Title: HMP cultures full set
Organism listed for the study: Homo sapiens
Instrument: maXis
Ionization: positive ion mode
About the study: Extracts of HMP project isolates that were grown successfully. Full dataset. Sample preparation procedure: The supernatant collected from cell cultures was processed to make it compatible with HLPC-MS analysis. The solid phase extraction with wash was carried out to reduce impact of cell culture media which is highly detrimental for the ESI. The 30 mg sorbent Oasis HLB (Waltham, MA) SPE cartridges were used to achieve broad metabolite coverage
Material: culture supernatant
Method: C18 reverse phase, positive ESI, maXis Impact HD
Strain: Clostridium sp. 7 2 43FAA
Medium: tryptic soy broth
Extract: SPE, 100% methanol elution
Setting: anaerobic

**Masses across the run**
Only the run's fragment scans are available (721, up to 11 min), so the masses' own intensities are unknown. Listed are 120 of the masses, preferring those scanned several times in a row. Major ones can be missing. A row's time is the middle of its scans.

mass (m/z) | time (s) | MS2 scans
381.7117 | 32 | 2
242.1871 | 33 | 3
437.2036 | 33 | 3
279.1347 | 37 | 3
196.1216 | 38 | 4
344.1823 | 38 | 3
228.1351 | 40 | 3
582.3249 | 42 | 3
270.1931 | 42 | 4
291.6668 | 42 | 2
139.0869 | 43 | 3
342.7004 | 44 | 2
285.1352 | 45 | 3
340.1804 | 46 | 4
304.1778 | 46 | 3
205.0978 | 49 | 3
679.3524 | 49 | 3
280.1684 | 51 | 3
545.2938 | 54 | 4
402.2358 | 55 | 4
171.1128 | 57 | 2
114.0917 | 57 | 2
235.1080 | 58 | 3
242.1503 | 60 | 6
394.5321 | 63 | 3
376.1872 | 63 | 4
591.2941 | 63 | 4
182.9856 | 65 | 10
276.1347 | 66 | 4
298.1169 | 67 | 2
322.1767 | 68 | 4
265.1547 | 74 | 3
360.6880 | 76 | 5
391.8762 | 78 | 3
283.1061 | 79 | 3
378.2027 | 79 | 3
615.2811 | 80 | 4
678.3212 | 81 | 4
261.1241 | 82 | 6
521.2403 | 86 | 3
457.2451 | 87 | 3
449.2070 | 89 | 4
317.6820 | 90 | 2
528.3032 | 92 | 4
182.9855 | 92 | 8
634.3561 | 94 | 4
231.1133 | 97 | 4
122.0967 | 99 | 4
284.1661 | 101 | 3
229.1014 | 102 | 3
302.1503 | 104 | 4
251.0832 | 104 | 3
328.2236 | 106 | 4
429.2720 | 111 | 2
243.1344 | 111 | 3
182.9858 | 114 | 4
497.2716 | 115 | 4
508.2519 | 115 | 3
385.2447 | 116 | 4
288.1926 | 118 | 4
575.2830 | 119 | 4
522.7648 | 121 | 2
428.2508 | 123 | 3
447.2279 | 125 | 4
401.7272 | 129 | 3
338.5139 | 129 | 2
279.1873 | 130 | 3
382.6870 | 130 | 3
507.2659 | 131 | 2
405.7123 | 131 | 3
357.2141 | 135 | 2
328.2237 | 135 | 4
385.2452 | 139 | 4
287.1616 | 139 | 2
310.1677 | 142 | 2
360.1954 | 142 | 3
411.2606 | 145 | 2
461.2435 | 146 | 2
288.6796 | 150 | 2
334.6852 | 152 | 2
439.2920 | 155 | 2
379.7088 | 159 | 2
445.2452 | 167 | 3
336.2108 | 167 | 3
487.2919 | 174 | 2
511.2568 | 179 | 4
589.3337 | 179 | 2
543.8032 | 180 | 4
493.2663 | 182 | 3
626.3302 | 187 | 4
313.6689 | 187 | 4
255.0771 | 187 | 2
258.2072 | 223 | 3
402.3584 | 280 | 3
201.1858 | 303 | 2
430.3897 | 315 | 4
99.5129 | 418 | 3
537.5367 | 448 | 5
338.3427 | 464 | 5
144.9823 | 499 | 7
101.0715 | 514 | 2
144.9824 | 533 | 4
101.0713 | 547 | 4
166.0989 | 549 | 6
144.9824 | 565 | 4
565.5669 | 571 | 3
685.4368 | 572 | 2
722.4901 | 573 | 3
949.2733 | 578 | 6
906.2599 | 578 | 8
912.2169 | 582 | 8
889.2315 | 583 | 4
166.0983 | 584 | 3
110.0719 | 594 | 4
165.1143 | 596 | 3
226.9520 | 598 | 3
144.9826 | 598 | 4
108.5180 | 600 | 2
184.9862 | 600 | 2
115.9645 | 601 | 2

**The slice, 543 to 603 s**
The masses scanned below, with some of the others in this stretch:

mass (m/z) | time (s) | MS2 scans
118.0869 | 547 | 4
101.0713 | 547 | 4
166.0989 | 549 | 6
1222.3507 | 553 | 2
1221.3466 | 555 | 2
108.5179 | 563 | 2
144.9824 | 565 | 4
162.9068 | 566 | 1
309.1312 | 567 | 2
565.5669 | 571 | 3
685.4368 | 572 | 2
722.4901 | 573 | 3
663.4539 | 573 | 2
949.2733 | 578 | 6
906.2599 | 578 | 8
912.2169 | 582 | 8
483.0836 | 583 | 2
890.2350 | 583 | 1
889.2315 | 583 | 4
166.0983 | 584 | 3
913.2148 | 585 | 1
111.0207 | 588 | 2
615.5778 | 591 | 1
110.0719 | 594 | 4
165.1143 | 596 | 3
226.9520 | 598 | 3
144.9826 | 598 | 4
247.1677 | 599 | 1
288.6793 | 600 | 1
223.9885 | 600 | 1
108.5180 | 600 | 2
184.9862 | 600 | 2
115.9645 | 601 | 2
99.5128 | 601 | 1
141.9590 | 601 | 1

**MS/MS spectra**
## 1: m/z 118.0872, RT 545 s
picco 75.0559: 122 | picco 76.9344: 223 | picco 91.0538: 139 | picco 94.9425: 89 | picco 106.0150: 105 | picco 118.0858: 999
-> Ion formula probably C5H12NO2+. A better scan would help confirm this.

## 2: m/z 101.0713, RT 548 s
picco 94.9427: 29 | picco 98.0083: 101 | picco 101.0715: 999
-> Ion formula probably C4H9N2O+.

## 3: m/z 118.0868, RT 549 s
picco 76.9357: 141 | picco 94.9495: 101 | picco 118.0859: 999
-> Ion formula probably C5H12NO2+. A better scan would help confirm this.

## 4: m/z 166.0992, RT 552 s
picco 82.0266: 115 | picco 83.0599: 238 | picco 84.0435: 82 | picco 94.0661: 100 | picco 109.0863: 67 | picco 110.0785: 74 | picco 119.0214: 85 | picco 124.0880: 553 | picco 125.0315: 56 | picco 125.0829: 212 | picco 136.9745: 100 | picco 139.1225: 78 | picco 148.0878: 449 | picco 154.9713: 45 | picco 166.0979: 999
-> Precursor loses H2O to 148.0878, C2H2O to 124.0880. By mass alone: 94.0661 C6H8N+.

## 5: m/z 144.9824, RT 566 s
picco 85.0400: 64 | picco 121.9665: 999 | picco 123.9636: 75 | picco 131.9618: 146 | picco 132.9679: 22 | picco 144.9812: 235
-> Reads as inorganic or metal-containing ion. (p = 0.80)

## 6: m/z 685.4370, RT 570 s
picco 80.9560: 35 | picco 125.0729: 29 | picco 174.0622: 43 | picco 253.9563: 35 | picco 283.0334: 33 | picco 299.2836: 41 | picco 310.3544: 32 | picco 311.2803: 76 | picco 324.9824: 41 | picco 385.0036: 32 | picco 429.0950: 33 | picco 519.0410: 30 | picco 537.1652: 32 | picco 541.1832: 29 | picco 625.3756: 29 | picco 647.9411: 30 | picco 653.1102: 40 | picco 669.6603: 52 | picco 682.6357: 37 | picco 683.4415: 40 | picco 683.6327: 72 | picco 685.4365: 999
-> Ion formula probably C42H63NaO4P+. A better scan would help confirm this.

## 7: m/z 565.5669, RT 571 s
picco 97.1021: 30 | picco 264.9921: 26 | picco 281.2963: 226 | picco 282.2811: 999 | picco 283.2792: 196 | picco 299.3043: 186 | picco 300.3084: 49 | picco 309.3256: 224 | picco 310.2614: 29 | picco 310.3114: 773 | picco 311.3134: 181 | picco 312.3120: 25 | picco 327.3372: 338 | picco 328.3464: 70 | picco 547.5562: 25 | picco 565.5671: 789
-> Composition C36H73N2O2+; not identified further. (p = 1.00). Class: Fatty Acyls.
Annotated peaks:
  281.2963: C18H37N2+
  299.3043: C18H39N2O+
  309.3256: C20H41N2+
  310.3114: C20H40NO+
  327.3372: C20H43N2O+
  565.5671: C36H73N2O2+ precursor

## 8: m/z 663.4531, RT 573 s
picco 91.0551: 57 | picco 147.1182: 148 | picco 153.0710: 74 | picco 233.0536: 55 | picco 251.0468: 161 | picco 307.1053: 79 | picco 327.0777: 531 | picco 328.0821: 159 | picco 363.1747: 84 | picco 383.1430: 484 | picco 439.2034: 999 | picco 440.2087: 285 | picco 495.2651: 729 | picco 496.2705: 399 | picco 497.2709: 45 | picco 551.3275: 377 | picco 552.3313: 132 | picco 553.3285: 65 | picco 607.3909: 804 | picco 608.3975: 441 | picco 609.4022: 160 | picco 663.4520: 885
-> C42H63O4P, [M+H]+: Tris(2,4-di-tert-butylphenyl)phosphate or an isomer (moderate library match). CC(C)(C)c1ccc(OP(=O)(Oc2ccc(C(C)(C)C)cc2C(C)(C)C)Oc2ccc(C(C)(C)C)cc2C(C)(C)C)c(C(C)(C)C)c1.
Annotated peaks:
  439.2034: C26H32O4P+
  495.2651: C30H40O4P+ (C12H24 lost)
  496.2705: C30H41O4P+•
  551.3275: C34H48O4P+ (C8H16 lost)
  607.3909: C38H56O4P+ (C4H8 lost)
  608.3975: C38H57O4P+•
  663.4520: C42H64O4P+ precursor

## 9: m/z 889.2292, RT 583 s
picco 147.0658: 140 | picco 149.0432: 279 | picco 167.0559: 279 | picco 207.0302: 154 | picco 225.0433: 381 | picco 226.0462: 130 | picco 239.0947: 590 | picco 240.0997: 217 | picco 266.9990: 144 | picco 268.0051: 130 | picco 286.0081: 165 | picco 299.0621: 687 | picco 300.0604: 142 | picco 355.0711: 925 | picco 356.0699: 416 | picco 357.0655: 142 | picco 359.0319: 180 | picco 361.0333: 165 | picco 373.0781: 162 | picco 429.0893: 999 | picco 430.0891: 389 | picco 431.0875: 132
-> Reads as siloxane background ion. (p = 0.95)

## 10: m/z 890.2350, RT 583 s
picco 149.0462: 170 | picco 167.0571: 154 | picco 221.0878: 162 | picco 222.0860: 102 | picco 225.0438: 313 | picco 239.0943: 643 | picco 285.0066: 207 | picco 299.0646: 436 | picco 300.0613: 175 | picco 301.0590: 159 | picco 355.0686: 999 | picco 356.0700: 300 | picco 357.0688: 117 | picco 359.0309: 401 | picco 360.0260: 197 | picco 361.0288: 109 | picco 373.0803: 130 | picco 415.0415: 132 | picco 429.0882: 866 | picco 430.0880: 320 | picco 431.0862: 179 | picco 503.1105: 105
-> Reads as siloxane background ion. (p = 0.95)

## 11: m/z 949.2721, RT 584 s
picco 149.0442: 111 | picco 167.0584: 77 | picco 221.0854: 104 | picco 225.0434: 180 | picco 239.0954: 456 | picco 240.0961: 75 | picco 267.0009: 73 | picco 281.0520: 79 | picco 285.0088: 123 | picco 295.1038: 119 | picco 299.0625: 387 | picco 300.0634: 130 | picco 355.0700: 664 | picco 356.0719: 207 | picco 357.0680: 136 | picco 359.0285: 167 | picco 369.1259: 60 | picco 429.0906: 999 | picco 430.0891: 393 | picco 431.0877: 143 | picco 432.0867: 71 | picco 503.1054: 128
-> Reads as siloxane background ion. (p = 0.95)

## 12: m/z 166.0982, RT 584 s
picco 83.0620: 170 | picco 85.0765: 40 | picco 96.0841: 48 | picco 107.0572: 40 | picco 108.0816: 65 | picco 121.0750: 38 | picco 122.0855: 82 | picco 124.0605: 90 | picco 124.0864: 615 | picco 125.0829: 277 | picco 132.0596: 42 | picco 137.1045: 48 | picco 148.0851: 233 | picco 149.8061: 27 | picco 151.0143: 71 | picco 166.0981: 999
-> Ion C8H12N3O+, likely [M+H]+ of C8H11N3O; structure open. A better scan would help confirm this. (p = 0.72).
Chance of each structure for C8H11N3O [M+H]+:
  N-(2,5-dimethylpyrimidin-4-yl)acetamide, CC(=O)Nc1nc(C)ncc1C (in silico), p=0.06
  CC(=O)Nc1cnc(C)nc1C (in silico), p=0.03
  CC(=O)Nc1nc(C)cnc1C (in silico), p=0.03
  other, p=0.88
Annotated peaks:
  85.0765: C4H9N2+ (C4H3NO lost)
  108.0816: C7H10N+ (CH2N2O lost)
  121.0750: C7H9N2+ (CH3NO lost)
  124.0864: C6H10N3+ (C2H2O lost)
  166.0981: C8H12N3O+ precursor

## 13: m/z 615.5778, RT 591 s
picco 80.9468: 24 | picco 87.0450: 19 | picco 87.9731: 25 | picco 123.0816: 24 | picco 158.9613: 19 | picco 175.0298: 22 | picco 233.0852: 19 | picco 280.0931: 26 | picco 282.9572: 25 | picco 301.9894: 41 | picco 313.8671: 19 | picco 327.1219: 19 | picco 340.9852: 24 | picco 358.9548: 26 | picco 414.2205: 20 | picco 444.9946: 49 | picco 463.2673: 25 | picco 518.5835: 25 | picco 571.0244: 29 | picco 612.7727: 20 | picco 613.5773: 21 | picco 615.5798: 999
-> Composition C38H76N2NaO2+; not identified further. This ion alone may not settle the call.

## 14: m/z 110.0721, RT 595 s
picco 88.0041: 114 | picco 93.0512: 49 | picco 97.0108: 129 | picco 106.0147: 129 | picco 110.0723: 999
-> Composition C5H8N3+; not identified further. A better scan would help confirm this.

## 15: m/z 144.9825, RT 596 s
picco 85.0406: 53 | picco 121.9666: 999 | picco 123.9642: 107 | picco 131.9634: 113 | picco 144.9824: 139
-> Reads as inorganic or metal-containing ion. (p = 0.80)

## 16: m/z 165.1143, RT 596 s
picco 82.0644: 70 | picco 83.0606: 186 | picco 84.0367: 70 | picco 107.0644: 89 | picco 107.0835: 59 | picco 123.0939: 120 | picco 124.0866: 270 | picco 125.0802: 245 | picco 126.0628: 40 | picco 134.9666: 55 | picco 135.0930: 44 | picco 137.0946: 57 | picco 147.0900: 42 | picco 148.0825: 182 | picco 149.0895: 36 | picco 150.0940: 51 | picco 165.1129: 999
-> Ion formula probably C8H13N4+. A better scan would help confirm this.

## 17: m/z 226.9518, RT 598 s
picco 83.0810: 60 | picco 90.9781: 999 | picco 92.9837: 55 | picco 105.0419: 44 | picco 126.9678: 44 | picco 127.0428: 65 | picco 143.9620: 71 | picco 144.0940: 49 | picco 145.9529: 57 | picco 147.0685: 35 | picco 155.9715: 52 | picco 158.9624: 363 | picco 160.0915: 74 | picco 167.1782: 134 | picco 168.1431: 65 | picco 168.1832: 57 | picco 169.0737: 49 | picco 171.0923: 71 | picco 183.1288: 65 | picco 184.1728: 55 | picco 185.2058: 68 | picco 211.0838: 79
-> Reads as salt cluster ion. A better scan would help confirm this. (p = 0.95)

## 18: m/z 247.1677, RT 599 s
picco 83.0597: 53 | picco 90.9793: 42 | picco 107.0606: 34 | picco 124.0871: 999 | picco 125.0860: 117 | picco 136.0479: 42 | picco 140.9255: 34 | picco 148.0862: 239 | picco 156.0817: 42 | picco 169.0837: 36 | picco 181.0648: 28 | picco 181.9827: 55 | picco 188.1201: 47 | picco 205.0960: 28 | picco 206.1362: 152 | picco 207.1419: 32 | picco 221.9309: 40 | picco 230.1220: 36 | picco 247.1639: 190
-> Ion formula probably C12H19N6+. A better scan would help confirm this. (p = 0.87).
Annotated peaks:
  83.0597: C4H7N2+ (C8H12N4 lost)
  124.0871: C6H10N3+ (C6H9N3 lost)
  148.0862: C8H10N3+ (C4H9N3 lost)
  247.1639: C12H19N6+ precursor

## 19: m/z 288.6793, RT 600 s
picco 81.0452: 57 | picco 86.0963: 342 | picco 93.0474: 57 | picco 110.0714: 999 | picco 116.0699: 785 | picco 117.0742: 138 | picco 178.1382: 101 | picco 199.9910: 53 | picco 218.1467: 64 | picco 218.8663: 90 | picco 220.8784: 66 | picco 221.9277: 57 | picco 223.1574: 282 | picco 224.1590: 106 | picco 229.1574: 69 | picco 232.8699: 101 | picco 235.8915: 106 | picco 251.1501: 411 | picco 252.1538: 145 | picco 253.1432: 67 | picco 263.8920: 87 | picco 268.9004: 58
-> By mass alone: 86.0963 C5H12N+, 81.0452 C4H5N2+. Often a marker: 86.0963 (leucine or isoleucine immonium); isomers are possible.

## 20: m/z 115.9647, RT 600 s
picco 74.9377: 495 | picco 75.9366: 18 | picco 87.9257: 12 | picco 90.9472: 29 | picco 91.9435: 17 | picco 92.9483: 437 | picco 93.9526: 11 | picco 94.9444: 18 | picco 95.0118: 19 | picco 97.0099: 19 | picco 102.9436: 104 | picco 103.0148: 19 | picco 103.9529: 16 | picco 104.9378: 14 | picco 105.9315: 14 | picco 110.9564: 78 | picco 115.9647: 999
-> Reads as inorganic or metal-containing ion. (p = 0.80)

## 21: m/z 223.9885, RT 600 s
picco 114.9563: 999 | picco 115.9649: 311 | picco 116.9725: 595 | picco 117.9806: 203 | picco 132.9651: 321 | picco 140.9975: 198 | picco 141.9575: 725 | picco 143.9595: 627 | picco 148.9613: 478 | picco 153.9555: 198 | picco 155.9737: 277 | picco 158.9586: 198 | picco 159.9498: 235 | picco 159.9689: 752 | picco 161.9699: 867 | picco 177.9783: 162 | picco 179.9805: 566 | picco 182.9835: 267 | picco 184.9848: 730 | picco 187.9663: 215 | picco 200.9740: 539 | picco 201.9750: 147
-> Reads as inorganic or metal-containing ion. (p = 0.80)

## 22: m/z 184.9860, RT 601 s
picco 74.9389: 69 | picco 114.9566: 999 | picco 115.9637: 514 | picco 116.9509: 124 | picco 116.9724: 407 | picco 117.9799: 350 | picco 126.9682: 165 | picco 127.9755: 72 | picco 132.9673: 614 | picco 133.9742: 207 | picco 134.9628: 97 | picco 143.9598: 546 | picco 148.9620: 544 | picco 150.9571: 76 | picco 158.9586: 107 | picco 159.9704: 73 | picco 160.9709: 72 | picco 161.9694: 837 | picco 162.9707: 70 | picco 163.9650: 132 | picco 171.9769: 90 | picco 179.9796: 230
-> Reads as inorganic or metal-containing ion. (p = 0.80)

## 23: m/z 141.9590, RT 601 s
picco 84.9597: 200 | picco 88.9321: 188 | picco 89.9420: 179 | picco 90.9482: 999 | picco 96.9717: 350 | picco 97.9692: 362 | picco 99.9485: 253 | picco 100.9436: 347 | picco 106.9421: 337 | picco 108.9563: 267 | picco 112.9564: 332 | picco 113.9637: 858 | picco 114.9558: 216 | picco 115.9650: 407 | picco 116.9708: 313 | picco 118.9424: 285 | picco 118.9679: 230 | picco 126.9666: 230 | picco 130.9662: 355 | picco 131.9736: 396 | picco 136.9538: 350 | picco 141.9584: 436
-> Reads as inorganic or metal-containing ion. A better scan would help confirm this. (p = 0.78)

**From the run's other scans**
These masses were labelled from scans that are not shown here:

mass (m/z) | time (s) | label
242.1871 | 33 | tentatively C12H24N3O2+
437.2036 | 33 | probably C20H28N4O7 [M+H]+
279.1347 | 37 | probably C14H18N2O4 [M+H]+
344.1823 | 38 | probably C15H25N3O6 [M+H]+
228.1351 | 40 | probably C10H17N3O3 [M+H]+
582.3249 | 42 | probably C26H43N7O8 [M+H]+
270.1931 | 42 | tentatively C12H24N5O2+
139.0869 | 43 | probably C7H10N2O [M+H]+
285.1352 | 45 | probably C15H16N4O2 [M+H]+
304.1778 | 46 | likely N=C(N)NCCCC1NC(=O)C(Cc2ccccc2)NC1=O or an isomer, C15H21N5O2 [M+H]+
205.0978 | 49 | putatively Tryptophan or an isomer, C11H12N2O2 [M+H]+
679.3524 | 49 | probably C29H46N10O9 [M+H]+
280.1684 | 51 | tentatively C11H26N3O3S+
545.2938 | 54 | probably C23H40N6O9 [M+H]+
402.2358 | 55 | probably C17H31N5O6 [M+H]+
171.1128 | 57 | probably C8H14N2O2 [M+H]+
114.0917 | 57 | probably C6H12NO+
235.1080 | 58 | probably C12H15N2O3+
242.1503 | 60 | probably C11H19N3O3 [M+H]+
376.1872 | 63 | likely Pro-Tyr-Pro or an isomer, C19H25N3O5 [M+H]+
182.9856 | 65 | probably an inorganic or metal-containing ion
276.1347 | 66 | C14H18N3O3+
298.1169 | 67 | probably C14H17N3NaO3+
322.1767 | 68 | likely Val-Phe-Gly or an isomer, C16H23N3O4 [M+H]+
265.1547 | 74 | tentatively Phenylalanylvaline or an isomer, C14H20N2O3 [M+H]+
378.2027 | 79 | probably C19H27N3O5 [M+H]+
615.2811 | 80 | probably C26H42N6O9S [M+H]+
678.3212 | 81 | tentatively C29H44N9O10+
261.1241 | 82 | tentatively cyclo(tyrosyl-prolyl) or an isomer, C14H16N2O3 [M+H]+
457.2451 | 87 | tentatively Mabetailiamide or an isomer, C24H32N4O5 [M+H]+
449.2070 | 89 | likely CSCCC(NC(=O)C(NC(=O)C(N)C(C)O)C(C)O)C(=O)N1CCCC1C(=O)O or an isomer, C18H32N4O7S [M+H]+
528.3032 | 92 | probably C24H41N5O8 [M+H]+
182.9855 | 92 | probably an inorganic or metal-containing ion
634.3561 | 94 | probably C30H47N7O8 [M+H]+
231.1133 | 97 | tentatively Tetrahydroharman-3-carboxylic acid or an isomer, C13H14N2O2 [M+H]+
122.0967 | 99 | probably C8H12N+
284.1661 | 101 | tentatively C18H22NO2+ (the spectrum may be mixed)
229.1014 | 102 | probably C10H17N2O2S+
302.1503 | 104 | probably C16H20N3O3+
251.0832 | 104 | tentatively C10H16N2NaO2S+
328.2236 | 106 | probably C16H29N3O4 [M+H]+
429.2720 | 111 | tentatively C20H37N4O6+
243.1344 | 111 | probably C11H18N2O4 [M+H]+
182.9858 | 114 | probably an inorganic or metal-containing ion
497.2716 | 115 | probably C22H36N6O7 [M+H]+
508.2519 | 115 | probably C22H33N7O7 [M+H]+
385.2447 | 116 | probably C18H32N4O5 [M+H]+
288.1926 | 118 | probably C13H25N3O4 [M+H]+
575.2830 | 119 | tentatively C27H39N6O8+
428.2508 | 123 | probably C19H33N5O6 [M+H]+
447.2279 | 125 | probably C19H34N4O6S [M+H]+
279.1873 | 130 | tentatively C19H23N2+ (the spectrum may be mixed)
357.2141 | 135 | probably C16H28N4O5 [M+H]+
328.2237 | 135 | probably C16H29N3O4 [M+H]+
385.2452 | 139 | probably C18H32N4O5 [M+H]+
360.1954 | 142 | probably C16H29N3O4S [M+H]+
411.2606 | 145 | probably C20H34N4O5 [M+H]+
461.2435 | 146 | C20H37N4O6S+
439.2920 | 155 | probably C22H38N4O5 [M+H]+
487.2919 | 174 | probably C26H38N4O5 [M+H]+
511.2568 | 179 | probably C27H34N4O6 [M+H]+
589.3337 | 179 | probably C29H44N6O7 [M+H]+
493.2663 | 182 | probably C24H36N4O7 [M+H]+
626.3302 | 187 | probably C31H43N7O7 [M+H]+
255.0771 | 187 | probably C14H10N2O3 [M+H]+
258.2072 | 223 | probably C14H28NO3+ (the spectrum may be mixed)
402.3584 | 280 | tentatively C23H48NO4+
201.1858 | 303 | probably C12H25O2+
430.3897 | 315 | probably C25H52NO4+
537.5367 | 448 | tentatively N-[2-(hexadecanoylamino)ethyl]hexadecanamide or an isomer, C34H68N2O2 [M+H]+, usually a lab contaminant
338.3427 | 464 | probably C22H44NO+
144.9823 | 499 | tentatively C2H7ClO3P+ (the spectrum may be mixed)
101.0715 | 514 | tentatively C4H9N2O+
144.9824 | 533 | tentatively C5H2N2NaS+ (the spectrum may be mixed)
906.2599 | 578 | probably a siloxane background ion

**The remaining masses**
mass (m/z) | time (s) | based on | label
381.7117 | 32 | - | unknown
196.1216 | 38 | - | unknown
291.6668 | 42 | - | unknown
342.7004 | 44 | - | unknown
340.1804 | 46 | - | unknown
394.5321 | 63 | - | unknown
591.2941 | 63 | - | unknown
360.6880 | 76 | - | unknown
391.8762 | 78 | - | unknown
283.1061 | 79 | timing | probably [M+Na]+ of the molecule that gives 261.1241 (tentatively cyclo(tyrosyl-prolyl) or an isomer)
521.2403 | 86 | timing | probably [2M+H]+ of the molecule that gives 261.1241 (tentatively cyclo(tyrosyl-prolyl) or an isomer)
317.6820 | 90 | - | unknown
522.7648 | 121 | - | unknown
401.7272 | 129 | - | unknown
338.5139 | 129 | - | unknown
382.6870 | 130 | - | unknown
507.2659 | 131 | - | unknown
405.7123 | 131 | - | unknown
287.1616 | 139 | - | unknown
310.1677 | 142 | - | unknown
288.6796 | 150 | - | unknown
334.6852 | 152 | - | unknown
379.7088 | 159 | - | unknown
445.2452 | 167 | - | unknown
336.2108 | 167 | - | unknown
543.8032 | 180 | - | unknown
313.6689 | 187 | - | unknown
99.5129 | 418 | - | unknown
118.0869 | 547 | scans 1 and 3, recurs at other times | tentatively C5H12NO2+ (perhaps background, or a peak's tail)
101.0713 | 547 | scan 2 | tentatively C4H9N2O+
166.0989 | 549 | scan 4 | unknown
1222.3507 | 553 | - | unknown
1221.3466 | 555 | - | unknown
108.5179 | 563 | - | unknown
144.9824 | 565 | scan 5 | probably an inorganic or metal-containing ion
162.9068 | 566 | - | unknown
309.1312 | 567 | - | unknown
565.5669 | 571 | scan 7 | C36H73N2O2+
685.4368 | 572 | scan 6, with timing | probably [M+Na]+ of the molecule that gives 663.4539 (tentatively Tris(2,4-di-tert-butylphenyl)phosphate or an isomer), usually a lab contaminant
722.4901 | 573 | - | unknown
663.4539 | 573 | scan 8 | tentatively Tris(2,4-di-tert-butylphenyl)phosphate or an isomer, C42H63O4P [M+H]+, usually a lab contaminant
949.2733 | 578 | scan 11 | probably a siloxane background ion
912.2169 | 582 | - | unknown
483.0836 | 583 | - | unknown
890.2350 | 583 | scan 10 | probably a siloxane background ion
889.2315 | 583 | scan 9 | probably a siloxane background ion
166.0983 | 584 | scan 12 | probably C8H11N3O [M+H]+
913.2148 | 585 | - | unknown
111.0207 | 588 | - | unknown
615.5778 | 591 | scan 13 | probably C38H76N2NaO2+
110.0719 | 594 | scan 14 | probably C5H8N3+
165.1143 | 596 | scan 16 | tentatively C8H13N4+
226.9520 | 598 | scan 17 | probably a salt cluster ion
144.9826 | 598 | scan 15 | probably an inorganic or metal-containing ion
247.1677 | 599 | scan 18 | tentatively C12H19N6+
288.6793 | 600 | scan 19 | unknown
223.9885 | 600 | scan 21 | probably an inorganic or metal-containing ion
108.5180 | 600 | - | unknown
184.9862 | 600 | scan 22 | probably an inorganic or metal-containing ion
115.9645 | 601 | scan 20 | probably an inorganic or metal-containing ion
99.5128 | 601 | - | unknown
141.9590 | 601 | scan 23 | probably an inorganic or metal-containing ion

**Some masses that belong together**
- At 82 s, 3 masses probably come from one molecule, tentatively cyclo(tyrosyl-prolyl) or an isomer (C14H16N2O3): 261.1241 [M+H]+, 283.1061 [M+Na]+ and 521.2403 [2M+H]+.
- At 573 s, 2 masses probably come from one molecule, tentatively Tris(2,4-di-tert-butylphenyl)phosphate or an isomer (C42H63O4P), usually a lab contaminant: 663.4539 [M+H]+ and 685.4368 [M+Na]+.